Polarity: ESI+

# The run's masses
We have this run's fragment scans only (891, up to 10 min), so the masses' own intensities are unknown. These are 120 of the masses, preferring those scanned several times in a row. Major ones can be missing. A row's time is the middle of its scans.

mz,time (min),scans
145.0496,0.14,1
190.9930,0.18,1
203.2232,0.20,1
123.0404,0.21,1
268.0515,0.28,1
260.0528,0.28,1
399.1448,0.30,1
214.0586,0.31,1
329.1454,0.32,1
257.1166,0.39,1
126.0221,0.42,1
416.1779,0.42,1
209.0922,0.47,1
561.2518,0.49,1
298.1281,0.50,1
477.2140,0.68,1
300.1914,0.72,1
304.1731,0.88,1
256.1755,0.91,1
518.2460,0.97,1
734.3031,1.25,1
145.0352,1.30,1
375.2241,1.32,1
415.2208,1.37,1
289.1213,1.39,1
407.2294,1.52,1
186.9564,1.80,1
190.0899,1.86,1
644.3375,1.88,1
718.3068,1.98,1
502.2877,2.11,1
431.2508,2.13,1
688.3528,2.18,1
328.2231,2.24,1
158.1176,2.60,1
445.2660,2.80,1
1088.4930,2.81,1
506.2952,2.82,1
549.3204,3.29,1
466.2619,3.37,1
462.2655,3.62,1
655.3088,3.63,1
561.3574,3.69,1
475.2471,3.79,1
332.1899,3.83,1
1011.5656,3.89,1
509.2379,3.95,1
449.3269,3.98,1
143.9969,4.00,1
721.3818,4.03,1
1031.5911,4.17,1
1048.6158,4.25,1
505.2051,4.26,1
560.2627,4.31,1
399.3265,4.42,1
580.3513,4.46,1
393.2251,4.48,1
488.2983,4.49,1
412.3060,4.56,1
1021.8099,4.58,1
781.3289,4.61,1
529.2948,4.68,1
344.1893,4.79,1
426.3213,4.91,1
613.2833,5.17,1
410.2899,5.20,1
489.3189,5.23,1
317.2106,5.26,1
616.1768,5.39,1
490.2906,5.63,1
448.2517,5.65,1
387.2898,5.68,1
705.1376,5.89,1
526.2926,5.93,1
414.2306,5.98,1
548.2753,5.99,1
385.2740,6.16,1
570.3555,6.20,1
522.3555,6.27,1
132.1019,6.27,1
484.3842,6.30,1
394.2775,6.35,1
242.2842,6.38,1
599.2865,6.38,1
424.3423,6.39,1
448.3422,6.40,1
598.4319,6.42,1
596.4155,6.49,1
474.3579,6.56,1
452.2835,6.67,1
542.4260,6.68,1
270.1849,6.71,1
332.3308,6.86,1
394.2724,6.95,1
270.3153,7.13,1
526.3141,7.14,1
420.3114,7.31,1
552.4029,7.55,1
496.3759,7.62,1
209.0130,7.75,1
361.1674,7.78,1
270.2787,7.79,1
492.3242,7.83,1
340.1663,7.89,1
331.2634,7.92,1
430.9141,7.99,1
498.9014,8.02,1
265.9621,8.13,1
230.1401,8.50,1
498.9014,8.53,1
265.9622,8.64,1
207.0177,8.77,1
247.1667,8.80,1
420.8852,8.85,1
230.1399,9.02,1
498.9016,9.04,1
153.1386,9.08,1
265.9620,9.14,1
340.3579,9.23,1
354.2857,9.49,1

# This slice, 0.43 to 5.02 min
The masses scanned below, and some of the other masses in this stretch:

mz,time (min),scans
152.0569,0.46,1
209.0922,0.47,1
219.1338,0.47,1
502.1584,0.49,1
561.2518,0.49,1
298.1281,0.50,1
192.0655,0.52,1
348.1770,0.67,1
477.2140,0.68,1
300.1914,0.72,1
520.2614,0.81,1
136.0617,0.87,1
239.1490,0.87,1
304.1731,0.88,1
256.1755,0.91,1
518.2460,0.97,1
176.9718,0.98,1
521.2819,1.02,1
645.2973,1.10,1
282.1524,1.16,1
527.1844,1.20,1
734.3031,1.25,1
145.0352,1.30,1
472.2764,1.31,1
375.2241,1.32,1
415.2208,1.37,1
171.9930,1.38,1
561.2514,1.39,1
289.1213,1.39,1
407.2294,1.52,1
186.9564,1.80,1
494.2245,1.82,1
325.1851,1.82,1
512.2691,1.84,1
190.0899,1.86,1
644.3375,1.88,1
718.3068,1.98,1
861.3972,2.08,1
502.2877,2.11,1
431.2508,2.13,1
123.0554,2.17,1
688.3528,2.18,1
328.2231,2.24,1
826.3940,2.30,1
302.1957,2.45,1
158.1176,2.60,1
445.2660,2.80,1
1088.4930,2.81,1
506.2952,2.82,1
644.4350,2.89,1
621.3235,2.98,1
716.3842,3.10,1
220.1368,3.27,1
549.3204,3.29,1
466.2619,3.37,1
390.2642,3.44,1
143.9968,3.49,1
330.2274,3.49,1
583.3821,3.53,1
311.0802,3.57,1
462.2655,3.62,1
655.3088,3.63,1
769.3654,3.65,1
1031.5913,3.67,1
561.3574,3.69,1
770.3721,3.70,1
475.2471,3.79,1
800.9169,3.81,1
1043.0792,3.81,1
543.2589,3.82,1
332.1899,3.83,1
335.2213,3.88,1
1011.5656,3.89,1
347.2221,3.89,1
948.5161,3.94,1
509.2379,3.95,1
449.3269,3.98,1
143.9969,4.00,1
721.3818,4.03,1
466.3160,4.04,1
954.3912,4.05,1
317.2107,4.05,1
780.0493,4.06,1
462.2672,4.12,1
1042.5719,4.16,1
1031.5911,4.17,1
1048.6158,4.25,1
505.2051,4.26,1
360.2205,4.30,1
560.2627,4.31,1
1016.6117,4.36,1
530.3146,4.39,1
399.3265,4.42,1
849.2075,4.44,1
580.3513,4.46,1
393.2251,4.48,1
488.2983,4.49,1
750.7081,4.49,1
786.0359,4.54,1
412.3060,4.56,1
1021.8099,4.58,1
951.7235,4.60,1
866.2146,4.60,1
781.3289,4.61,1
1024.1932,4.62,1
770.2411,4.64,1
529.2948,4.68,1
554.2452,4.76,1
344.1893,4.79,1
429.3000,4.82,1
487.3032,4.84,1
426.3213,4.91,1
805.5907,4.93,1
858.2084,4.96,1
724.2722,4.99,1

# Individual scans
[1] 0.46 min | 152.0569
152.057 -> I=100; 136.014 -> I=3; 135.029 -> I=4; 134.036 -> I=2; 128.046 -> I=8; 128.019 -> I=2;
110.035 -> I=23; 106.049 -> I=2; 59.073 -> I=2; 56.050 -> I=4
Ion formula C5H6N5O+; adduct and structure open. This scan alone may not settle the call.
Peak formulas, by exact mass: 56.050 C3H6N+ (loss of C2N4O) | 110.035 C4H4N3O+ (loss of CH2N2) | 152.057 C5H6N5O+ (precursor)

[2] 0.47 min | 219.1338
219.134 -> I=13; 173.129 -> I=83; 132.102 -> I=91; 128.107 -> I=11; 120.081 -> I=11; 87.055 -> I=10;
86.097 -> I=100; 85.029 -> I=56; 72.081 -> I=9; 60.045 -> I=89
C9H19N2O4+; most likely C9H18N2O4 as [M+H]+. No structure assigned.
Peak formulas, by exact mass: 60.045 C2H6NO+ | 72.081 C4H10N+ | 85.029 C4H5O2+ | 86.097 C5H12N+ | 87.055 C3H7N2O+ | 120.081 C8H10N+ | 128.107 C7H14NO+ (loss of C2H5NO3) | 132.102 C6H14NO2+ (loss of C3H5NO2) | 173.129 C8H17N2O2+ (loss of CH2O2) | 219.134 C9H19N2O4+ (precursor)

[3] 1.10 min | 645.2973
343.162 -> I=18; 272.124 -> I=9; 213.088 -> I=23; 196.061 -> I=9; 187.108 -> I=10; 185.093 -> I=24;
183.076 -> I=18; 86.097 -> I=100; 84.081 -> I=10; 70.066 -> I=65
Ranked ion formulas (unconfirmed): C28H45N4O13+, score 0.40. Small ions: 86.097 C5H12N+, 84.081 C5H10N+, 70.066 C4H8N+.

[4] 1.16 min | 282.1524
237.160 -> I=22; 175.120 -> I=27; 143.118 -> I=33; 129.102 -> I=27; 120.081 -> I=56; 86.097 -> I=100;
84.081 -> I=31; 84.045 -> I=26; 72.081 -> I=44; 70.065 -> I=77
Tentative composition C15H24NO2S+.
Peak formulas, by exact mass: 70.065 C4H8N+ | 72.081 C4H10N+ | 84.045 C4H6NO+ | 84.081 C5H10N+ | 86.097 C5H12N+ | 120.081 C8H10N+
Chance of each structure for C15H23NO2S [M+H]+: Pridopidine, CCCN1CCC(c2cccc(S(C)(=O)=O)c2)CC1: 0.28 | none of these: 0.72

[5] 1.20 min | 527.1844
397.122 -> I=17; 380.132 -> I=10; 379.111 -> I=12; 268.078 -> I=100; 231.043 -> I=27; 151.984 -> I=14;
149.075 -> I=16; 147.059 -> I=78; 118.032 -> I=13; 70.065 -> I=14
C19H35N4O9S2+; most likely C19H34N4O9S2 as [M+H]+. No structure assigned.
Peak formulas, by exact mass: 70.065 C4H8N+ | 118.032 C4H8NOS+ | 147.059 C5H11N2OS+ | 149.075 C5H13N2OS+ | 379.111 C13H23N4O5S2+ | 380.132 C14H26N3O5S2+ | 397.122 C13H25N4O6S2+
Chance of each structure for C19H34N4O9S2 [M+H]+: CC(C)(CO)C(O)C(=O)NCCC(=O)NCCSSCC(NC(=O)CCC(N)C(=O)O)C(=O)O (in silico): 0.21 | none of these: 0.79

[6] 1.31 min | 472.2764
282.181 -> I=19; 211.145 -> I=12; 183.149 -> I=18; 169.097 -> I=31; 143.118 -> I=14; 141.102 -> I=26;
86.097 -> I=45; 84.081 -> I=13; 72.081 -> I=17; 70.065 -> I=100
C21H38N5O7+; most likely C21H37N5O7 as [M+H]+. No structure assigned.
Peak formulas, by exact mass: 70.065 C4H8N+ | 72.081 C4H10N+ | 84.081 C5H10N+ | 86.097 C5H12N+ | 141.102 C7H13N2O+ | 143.118 C7H15N2O+ | 169.097 C8H13N2O2+ | 183.149 C10H19N2O+ | 211.145 C11H19N2O2+ | 282.181 C14H24N3O3+

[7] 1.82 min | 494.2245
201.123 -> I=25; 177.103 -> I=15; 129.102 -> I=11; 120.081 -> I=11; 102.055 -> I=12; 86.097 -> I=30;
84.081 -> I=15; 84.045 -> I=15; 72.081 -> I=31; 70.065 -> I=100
Tentative composition C20H33N5NaO8+. Another ion of the same compound would help confirm this.
Peak formulas, by exact mass: 70.065 C4H8N+ | 72.081 C4H10N+ | 84.045 C4H6NO+ | 84.081 C5H10N+ | 86.097 C5H12N+ | 102.055 C4H8NO2+ | 120.081 C8H10N+ | 129.102 C6H13N2O+ | 177.103 C10H13N2O+ | 201.123 C9H17N2O3+

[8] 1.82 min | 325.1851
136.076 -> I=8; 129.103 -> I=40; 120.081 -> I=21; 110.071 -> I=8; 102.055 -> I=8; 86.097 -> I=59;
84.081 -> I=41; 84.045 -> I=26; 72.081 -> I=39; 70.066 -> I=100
Small ions: 129.103 C6H13N2O+, 120.081 C8H10N+, 110.071 C5H8N3+, 102.055 C4H8NO2+, 86.097 C5H12N+, 84.081 C5H10N+, 84.045 C4H6NO+, 72.081 C4H10N+, 70.066 C4H8N+.

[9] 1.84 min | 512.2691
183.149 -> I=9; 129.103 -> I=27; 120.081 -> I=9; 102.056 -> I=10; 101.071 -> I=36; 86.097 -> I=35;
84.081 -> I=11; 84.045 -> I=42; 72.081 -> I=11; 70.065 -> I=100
Small ions: 129.103 C6H13N2O+, 120.081 C8H10N+, 102.056 C4H8NO2+, 101.071 C4H9N2O+, 86.097 C5H12N+, 84.081 C5H10N+, 84.045 C4H6NO+, 72.081 C4H10N+, 70.065 C4H8N+.

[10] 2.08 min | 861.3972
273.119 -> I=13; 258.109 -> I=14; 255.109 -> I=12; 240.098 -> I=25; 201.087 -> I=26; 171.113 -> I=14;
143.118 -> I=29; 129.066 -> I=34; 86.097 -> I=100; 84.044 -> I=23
Small ions: 171.113 C8H15N2O2+, 143.118 C7H15N2O+, 129.066 C5H9N2O2+, 86.097 C5H12N+, 84.044 C4H6NO+.

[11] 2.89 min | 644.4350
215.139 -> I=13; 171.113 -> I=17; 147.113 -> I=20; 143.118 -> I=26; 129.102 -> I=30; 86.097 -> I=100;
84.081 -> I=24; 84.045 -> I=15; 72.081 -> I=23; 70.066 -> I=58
C30H58N7O8+; most likely C30H57N7O8 as [M+H]+. No structure assigned.
Peak formulas, by exact mass: 70.066 C4H8N+ | 72.081 C4H10N+ | 84.045 C4H6NO+ | 84.081 C5H10N+ | 86.097 C5H12N+ | 129.102 C6H13N2O+ | 143.118 C7H15N2O+ | 147.113 C6H15N2O2+ | 171.113 C8H15N2O2+ | 215.139 C10H19N2O3+

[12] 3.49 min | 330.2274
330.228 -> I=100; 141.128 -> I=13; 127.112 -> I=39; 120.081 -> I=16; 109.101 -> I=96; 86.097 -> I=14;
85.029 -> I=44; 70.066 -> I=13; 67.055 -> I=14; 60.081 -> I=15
Lipid: CAR 10:1;O (C17H31NO5, [M+H]+).
Peak formulas, by exact mass: 60.081 C3H10N+ | 67.055 C5H7+ | 70.066 C4H8N+ | 85.029 C4H5O2+ | 86.097 C5H12N+ | 109.101 C8H13+ | 120.081 C8H10N+ | 127.112 C8H15O+ | 141.128 C9H17O+ | 330.228 C17H32NO5+ (precursor)

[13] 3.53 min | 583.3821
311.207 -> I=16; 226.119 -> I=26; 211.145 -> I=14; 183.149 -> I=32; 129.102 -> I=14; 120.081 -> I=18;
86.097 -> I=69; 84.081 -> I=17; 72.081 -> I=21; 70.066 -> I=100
C28H51N6O7+; most likely C28H50N6O7 as [M+H]+. No structure assigned.
Peak formulas, by exact mass: 70.066 C4H8N+ | 72.081 C4H10N+ | 84.081 C5H10N+ | 86.097 C5H12N+ | 120.081 C8H10N+ | 129.102 C6H13N2O+ | 183.149 C10H19N2O+ | 211.145 C11H19N2O2+ | 226.119 C10H16N3O3+

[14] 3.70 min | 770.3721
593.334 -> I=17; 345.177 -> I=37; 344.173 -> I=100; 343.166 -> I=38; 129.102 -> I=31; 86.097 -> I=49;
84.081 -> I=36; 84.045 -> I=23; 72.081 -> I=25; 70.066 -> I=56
Small ions: 129.102 C6H13N2O+, 86.097 C5H12N+, 84.081 C5H10N+, 84.045 C4H6NO+, 72.081 C4H10N+, 70.066 C4H8N+.

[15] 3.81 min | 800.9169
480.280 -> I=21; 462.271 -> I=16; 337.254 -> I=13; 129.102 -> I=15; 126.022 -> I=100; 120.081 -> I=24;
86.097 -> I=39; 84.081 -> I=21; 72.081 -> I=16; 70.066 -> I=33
Small ions: 129.102 C6H13N2O+, 120.081 C8H10N+, 86.097 C5H12N+, 84.081 C5H10N+, 72.081 C4H10N+, 70.066 C4H8N+.

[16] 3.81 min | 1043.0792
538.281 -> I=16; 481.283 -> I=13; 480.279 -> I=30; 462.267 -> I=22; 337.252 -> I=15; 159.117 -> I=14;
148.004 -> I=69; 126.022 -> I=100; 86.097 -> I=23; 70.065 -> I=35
Small ions: 159.117 C12H15+, 86.097 C5H12N+, 70.065 C4H8N+.

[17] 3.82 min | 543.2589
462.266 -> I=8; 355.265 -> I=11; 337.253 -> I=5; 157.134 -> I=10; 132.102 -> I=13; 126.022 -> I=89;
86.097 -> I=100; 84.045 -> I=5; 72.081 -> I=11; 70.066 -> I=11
Small ions: 157.134 C8H17N2O+, 132.102 C6H14NO2+, 86.097 C5H12N+, 84.045 C4H6NO+, 72.081 C4H10N+, 70.066 C4H8N+.

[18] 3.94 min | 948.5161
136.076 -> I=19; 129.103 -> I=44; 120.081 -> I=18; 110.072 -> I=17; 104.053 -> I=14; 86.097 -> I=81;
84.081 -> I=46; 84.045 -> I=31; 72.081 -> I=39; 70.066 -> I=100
Small ions: 136.076 C8H10NO+, 129.103 C6H13N2O+, 120.081 C8H10N+, 86.097 C5H12N+, 84.081 C5H10N+, 84.045 C4H6NO+, 72.081 C4H10N+, 70.066 C4H8N+.

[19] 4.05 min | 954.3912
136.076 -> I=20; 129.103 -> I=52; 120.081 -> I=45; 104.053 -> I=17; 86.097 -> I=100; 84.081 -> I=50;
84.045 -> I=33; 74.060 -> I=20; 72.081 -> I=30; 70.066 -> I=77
Small ions: 136.076 C8H10NO+, 129.103 C6H13N2O+, 120.081 C8H10N+, 86.097 C5H12N+, 84.081 C5H10N+, 84.045 C4H6NO+, 74.060 C3H8NO+, 72.081 C4H10N+, 70.066 C4H8N+.

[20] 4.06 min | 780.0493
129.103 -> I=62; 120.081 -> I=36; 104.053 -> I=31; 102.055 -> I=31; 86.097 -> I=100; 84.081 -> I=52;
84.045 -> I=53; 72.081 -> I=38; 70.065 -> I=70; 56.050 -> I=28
Small ions: 129.103 C6H13N2O+, 120.081 C8H10N+, 102.055 C4H8NO2+, 86.097 C5H12N+, 84.081 C5H10N+, 84.045 C4H6NO+, 72.081 C4H10N+, 70.065 C4H8N+, 56.050 C3H6N+.

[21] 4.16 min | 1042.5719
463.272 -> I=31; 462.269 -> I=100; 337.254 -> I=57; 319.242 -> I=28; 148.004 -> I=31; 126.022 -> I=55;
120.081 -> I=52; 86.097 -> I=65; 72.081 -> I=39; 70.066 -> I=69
Small ions: 120.081 C8H10N+, 86.097 C5H12N+, 72.081 C4H10N+, 70.066 C4H8N+.

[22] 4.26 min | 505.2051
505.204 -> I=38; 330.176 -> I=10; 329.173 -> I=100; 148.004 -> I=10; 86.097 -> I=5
C24H34NaO10+; most likely C24H34O10 as [M+Na]+. No structure assigned.
Peak formulas, by exact mass: 329.173 C18H26NaO4+ | 505.204 C24H34NaO10+ (precursor)

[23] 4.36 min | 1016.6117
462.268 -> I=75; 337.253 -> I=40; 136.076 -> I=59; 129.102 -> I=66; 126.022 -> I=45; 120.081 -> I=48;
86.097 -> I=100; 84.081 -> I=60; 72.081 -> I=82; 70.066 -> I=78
Small ions: 136.076 C8H10NO+, 129.102 C6H13N2O+, 120.081 C8H10N+, 86.097 C5H12N+, 84.081 C5H10N+, 72.081 C4H10N+, 70.066 C4H8N+.

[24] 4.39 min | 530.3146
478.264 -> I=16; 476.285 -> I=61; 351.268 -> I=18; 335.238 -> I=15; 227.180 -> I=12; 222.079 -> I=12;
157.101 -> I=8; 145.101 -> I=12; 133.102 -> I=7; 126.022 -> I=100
C27H48NO7S+; most likely C27H47NO7S as [M+H]+. No structure assigned.
Peak formulas, by exact mass: 126.022 C2H8NO3S+ | 133.102 C10H13+ | 145.101 C11H13+ | 157.101 C12H13+ | 222.079 C8H16NO4S+ | 227.180 C17H23+ | 335.238 C24H31O+ | 351.268 C25H35O+ | 476.285 C27H42NO4S+ (loss of 3 H2O) | 478.264 C26H40NO5S+
Chance of each structure for C27H47NO7S [M+H]+: CC(CCCC(=O)NCCS(=O)(=O)O)C1CCC2C3C(O)CC4CC(O)CCC4(C)C3CC(O)C12C (in silico): 0.15 | CCC12C(O)CC3C(C(O)CC4CC(O)CCC43C)C1CCC2C(C)CCC(=O)NCCS(=O)(=O)O: 0.03 | none of these: 0.82

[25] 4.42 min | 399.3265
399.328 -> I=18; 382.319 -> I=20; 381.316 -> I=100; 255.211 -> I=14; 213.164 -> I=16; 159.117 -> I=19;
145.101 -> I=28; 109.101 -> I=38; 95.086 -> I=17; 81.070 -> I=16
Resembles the [M+H]+ spectrum of a known compound (CC(C)CCCC(C)C1CCC2C3CC4OC45CC(O)CCC5(C)C3CCC12C, m/z 403.3571); the precursor differs by -H4. (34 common, 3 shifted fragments) Ion C27H43O2+, neutral C27H42O2. Reads as four fewer hydrogens (two more double bonds or rings). The scaffold is a hypothesis.
Peak formulas, by exact mass: 81.070 C6H9+ | 95.086 C7H11+ | 109.101 C8H13+ | 145.101 C11H13+ | 159.117 C12H15+ | 213.164 C16H21+ | 255.211 C19H27+ | 381.316 C27H41O+ (loss of H2O) | 399.328 C27H43O2+ (precursor)

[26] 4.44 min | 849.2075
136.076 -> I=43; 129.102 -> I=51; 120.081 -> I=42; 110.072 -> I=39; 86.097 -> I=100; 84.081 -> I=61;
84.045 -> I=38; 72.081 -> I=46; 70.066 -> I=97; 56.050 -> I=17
Small ions: 136.076 C8H10NO+, 129.102 C6H13N2O+, 120.081 C8H10N+, 110.072 C5H8N3+, 86.097 C5H12N+, 84.081 C5H10N+, 84.045 C4H6NO+, 72.081 C4H10N+, 70.066 C4H8N+, 56.050 C3H6N+.

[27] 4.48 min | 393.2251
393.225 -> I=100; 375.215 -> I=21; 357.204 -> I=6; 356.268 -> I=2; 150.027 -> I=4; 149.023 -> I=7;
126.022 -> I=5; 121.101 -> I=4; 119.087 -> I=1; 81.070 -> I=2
C20H34NaO6+; most likely C20H34O6 as [M+Na]+. No structure assigned.
Peak formulas, by exact mass: 81.070 C6H9+ | 121.101 C9H13+ | 149.023 C8H5O3+ | 375.215 C20H32NaO5+ (loss of H2O) | 393.225 C20H34NaO6+ (precursor)
Chance of each structure for C20H34O6 [M+Na]+: TXB2, CCCCCC(O)C=CC1OC(O)CC(O)C1CC=CCCCC(=O)O: 0.25 | 6-keto-PGF1a, CCCCCC(O)C=CC1C(O)CC(O)C1CC(=O)CCCCC(=O)O: 0.09 | 19R-Hydroxy-PGE1, CC(O)CCCC(O)C=CC1C(O)CC(=O)C1CCCCCCC(=O)O: 0.07 | O=C(O)CCCCCCC1OC1CCC1OC1CCCCCCC(=O)O: 0.05 | CCCCCC(O)C=CC(O)C1CC(O)C(CC=CCCCC(=O)O)O1: 0.04 | none of these: 0.50

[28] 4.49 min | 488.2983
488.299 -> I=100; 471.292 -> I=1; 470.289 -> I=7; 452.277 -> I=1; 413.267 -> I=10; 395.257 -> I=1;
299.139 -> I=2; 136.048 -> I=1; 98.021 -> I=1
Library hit: glycocholic acid; C26H43NO6; [M+Na]+; CC(CCC(=O)NCC(=O)O)C1CCC2C3C(O)CC4CC(O)CCC4(C)C3CC(O)C12C. Regioisomers cannot be ruled out by MS2.
Peak formulas, by exact mass: 98.021 C2H5NNaO2+ | 413.267 C24H38NaO4+ (loss of C2H5NO2) | 470.289 C26H41NNaO5+ (loss of H2O) | 488.299 C26H43NNaO6+ (precursor)

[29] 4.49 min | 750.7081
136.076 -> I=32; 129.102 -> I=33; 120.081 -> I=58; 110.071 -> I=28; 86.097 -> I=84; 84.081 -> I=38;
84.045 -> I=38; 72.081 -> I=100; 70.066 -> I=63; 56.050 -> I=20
Ranked ion formulas (unconfirmed): C46H92N3O4+, score 0.08. Small ions: 136.076 C8H10NO+, 129.102 C6H13N2O+, 120.081 C8H10N+, 110.071 C5H8N3+, 86.097 C5H12N+, 84.081 C5H10N+, 84.045 C4H6NO+, 72.081 C4H10N+, 70.066 C4H8N+, 56.050 C3H6N+.

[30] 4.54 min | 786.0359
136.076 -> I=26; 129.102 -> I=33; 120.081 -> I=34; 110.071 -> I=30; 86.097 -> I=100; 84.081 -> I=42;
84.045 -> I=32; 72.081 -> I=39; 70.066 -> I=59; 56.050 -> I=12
Small ions: 136.076 C8H10NO+, 129.102 C6H13N2O+, 120.081 C8H10N+, 110.071 C5H8N3+, 86.097 C5H12N+, 84.081 C5H10N+, 84.045 C4H6NO+, 72.081 C4H10N+, 70.066 C4H8N+, 56.050 C3H6N+.

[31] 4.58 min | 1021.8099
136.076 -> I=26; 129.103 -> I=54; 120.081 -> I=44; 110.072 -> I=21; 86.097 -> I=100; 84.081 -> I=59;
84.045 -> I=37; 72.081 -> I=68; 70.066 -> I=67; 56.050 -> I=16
Small ions: 136.076 C8H10NO+, 129.103 C6H13N2O+, 120.081 C8H10N+, 110.072 C5H8N3+, 86.097 C5H12N+, 84.081 C5H10N+, 84.045 C4H6NO+, 72.081 C4H10N+, 70.066 C4H8N+, 56.050 C3H6N+.

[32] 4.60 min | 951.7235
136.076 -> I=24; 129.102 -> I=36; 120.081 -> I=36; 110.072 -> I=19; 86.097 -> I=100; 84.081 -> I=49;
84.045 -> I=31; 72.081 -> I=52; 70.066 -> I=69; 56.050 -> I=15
Small ions: 136.076 C8H10NO+, 129.102 C6H13N2O+, 120.081 C8H10N+, 110.072 C5H8N3+, 86.097 C5H12N+, 84.081 C5H10N+, 84.045 C4H6NO+, 72.081 C4H10N+, 70.066 C4H8N+, 56.050 C3H6N+.

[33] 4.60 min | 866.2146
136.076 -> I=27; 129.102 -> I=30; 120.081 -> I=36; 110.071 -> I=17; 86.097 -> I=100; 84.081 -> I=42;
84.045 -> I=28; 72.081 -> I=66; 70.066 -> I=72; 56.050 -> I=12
Small ions: 136.076 C8H10NO+, 129.102 C6H13N2O+, 120.081 C8H10N+, 110.071 C5H8N3+, 86.097 C5H12N+, 84.081 C5H10N+, 84.045 C4H6NO+, 72.081 C4H10N+, 70.066 C4H8N+, 56.050 C3H6N+.

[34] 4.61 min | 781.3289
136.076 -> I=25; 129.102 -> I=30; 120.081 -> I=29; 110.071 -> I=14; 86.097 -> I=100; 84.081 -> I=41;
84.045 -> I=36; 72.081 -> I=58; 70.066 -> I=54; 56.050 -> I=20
Small ions: 136.076 C8H10NO+, 129.102 C6H13N2O+, 120.081 C8H10N+, 110.071 C5H8N3+, 86.097 C5H12N+, 84.081 C5H10N+, 84.045 C4H6NO+, 72.081 C4H10N+, 70.066 C4H8N+, 56.050 C3H6N+.

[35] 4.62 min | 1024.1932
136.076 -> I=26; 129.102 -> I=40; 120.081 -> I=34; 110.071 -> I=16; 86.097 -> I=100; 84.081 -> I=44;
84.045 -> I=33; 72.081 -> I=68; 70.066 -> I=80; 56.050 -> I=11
Small ions: 136.076 C8H10NO+, 129.102 C6H13N2O+, 120.081 C8H10N+, 110.071 C5H8N3+, 86.097 C5H12N+, 84.081 C5H10N+, 84.045 C4H6NO+, 72.081 C4H10N+, 70.066 C4H8N+, 56.050 C3H6N+.

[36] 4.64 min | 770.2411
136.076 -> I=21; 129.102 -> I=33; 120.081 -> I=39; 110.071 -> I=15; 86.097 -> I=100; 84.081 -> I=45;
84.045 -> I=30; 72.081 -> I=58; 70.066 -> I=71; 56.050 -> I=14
Small ions: 136.076 C8H10NO+, 129.102 C6H13N2O+, 120.081 C8H10N+, 110.071 C5H8N3+, 86.097 C5H12N+, 84.081 C5H10N+, 84.045 C4H6NO+, 72.081 C4H10N+, 70.066 C4H8N+, 56.050 C3H6N+.

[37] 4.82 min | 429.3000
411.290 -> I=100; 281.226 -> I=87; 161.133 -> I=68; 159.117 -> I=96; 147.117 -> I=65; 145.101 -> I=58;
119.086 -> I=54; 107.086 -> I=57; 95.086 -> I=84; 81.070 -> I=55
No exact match. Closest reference: 9-acetyl-17-hydroxy-10,14-dimethyl-20-oxahexacyclo[11.9.0.0<2,10>.0<4,9>.0<14, 19>.0<19,21>]docosane, CC(=O)C12CCCCC1CC1C3CC4OC45CC(O)CCC5(C)C3CCC12C ([M+H]+ 387.2894), shifted by +42.0106 (+C2H2O). 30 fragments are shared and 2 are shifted. Ion C27H41O4+, neutral C27H40O4. Treat the relationship as a lead only.
Peak formulas, by exact mass: 81.070 C6H9+ | 95.086 C7H11+ | 107.086 C8H11+ | 119.086 C9H11+ | 145.101 C11H13+ | 147.117 C11H15+ | 159.117 C12H15+ | 161.133 C12H17+ | 411.290 C27H39O3+ (loss of H2O)

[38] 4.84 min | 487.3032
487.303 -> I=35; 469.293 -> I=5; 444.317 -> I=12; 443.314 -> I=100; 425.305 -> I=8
C27H44NaO6+; most likely C27H44O6 as [M+Na]+. No structure assigned. Likely class: Steroids and steroid derivatives.
Peak formulas, by exact mass: 425.305 C26H42NaO3+ (loss of CH2O3) | 443.314 C26H44NaO4+ (loss of CO2) | 469.293 C27H42NaO5+ (loss of H2O) | 487.303 C27H44NaO6+ (precursor)

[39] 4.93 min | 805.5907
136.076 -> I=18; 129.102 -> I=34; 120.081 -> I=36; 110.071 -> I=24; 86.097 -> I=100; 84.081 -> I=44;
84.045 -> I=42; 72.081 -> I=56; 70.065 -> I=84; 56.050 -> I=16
Small ions: 136.076 C8H10NO+, 129.102 C6H13N2O+, 120.081 C8H10N+, 110.071 C5H8N3+, 86.097 C5H12N+, 84.081 C5H10N+, 84.045 C4H6NO+, 72.081 C4H10N+, 70.065 C4H8N+, 56.050 C3H6N+.

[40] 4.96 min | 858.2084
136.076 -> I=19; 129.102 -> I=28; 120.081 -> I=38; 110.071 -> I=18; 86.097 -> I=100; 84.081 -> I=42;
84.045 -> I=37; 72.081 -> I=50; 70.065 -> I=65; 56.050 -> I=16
Small ions: 136.076 C8H10NO+, 129.102 C6H13N2O+, 120.081 C8H10N+, 110.071 C5H8N3+, 86.097 C5H12N+, 84.081 C5H10N+, 84.045 C4H6NO+, 72.081 C4H10N+, 70.065 C4H8N+, 56.050 C3H6N+.

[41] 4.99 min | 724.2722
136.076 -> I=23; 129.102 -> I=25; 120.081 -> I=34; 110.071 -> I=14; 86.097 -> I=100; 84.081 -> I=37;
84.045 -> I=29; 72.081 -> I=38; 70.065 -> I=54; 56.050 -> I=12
Ranked ion formulas (unconfirmed): C36H42N3O13+, score 0.11. Small ions: 136.076 C8H10NO+, 129.102 C6H13N2O+, 120.081 C8H10N+, 110.071 C5H8N3+, 86.097 C5H12N+, 84.081 C5H10N+, 84.045 C4H6NO+, 72.081 C4H10N+, 70.065 C4H8N+, 56.050 C3H6N+.

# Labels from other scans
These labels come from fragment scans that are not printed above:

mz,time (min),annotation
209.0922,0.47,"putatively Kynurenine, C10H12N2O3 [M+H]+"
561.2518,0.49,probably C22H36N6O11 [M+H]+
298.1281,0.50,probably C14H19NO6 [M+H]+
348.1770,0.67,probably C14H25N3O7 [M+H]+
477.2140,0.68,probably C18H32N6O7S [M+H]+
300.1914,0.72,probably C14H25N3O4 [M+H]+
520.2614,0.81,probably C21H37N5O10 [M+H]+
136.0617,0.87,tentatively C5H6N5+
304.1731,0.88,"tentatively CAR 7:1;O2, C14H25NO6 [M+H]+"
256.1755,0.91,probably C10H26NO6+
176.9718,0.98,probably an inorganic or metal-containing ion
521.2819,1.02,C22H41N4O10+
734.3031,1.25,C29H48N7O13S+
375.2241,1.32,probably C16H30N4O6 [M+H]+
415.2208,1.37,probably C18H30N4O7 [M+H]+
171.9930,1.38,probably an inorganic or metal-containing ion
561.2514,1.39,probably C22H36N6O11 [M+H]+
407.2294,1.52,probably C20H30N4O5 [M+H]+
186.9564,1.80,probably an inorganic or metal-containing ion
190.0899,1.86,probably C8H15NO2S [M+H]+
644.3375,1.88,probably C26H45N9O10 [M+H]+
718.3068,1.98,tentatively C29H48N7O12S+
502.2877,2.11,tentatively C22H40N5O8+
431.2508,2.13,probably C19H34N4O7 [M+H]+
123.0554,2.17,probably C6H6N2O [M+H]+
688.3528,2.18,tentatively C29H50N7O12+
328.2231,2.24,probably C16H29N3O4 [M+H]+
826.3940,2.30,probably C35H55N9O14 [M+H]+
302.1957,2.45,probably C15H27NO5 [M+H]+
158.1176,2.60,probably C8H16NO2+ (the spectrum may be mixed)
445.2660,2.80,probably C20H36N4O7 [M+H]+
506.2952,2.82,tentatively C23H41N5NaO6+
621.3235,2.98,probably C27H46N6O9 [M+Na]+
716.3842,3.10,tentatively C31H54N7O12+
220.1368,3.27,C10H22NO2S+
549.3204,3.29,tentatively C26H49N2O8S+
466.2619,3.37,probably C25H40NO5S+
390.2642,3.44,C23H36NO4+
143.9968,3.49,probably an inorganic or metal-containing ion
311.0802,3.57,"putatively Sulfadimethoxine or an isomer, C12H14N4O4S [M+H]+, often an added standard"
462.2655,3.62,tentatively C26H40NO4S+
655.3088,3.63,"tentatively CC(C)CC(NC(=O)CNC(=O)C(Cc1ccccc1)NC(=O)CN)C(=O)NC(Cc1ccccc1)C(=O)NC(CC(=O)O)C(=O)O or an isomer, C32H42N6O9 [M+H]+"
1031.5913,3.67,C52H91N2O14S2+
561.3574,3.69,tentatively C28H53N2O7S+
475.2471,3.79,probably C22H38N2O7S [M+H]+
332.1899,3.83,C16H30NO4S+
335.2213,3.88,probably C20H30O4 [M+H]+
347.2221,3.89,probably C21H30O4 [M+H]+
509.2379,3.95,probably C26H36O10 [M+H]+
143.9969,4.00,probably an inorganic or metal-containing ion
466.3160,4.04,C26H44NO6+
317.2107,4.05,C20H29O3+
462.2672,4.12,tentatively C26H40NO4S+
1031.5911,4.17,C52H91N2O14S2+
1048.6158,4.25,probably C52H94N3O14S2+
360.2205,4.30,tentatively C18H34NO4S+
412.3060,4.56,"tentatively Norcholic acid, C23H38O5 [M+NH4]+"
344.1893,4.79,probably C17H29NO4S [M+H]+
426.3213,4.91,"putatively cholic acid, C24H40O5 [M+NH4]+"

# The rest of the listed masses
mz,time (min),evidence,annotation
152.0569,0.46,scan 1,probably C5H6N5O+
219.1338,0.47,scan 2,probably C9H18N2O4 [M+H]+
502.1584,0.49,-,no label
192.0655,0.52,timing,probably [M+H-NH3]+ of the molecule that gives 209.0922 (putatively Kynurenine)
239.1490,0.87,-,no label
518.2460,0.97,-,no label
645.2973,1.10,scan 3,no label
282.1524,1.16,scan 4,tentatively C15H24NO2S+
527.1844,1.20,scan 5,probably C19H34N4O9S2 [M+H]+
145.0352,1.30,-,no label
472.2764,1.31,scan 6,probably C21H37N5O7 [M+H]+
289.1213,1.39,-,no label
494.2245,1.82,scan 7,tentatively C20H33N5NaO8+
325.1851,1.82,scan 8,no label
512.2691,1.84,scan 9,no label
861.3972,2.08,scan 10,no label
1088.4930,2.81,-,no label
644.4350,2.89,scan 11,probably C30H57N7O8 [M+H]+
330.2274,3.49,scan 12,"CAR 10:1;O, C17H31NO5 [M+H]+"
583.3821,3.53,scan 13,probably C28H50N6O7 [M+H]+
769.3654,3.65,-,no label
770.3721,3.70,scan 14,no label
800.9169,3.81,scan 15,no label
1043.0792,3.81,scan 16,no label
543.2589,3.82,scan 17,no label
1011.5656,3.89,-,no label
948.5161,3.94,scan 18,no label
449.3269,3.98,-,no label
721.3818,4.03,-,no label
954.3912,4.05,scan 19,no label
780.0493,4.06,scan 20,no label
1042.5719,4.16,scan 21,no label
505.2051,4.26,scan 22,probably C24H34O10 [M+Na]+
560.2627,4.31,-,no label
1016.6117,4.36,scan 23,no label
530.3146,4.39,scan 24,probably C27H47NO7S [M+H]+
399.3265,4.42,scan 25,probably C27H42O2 [M+H]+
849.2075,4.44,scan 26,no label
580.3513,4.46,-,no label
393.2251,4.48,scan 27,probably C20H34O6 [M+Na]+
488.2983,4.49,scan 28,"putatively glycocholic acid, C26H43NO6 [M+Na]+"
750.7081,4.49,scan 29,no label
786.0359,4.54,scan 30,no label
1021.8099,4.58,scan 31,no label
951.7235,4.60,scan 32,no label
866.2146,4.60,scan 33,no label
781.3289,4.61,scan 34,no label
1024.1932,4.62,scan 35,no label
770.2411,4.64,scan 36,no label
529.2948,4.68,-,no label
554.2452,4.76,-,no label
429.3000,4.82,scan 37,probably C27H40O4 [M+H]+
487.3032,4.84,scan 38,probably C27H44O6 [M+Na]+
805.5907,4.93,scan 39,no label
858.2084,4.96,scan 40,no label
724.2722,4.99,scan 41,no label

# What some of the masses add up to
- At 0.47 min, 2 masses probably come from one molecule, putatively Kynurenine (C10H12N2O3): 209.0922 [M+H]+ and 192.0655 [M+H-NH3]+.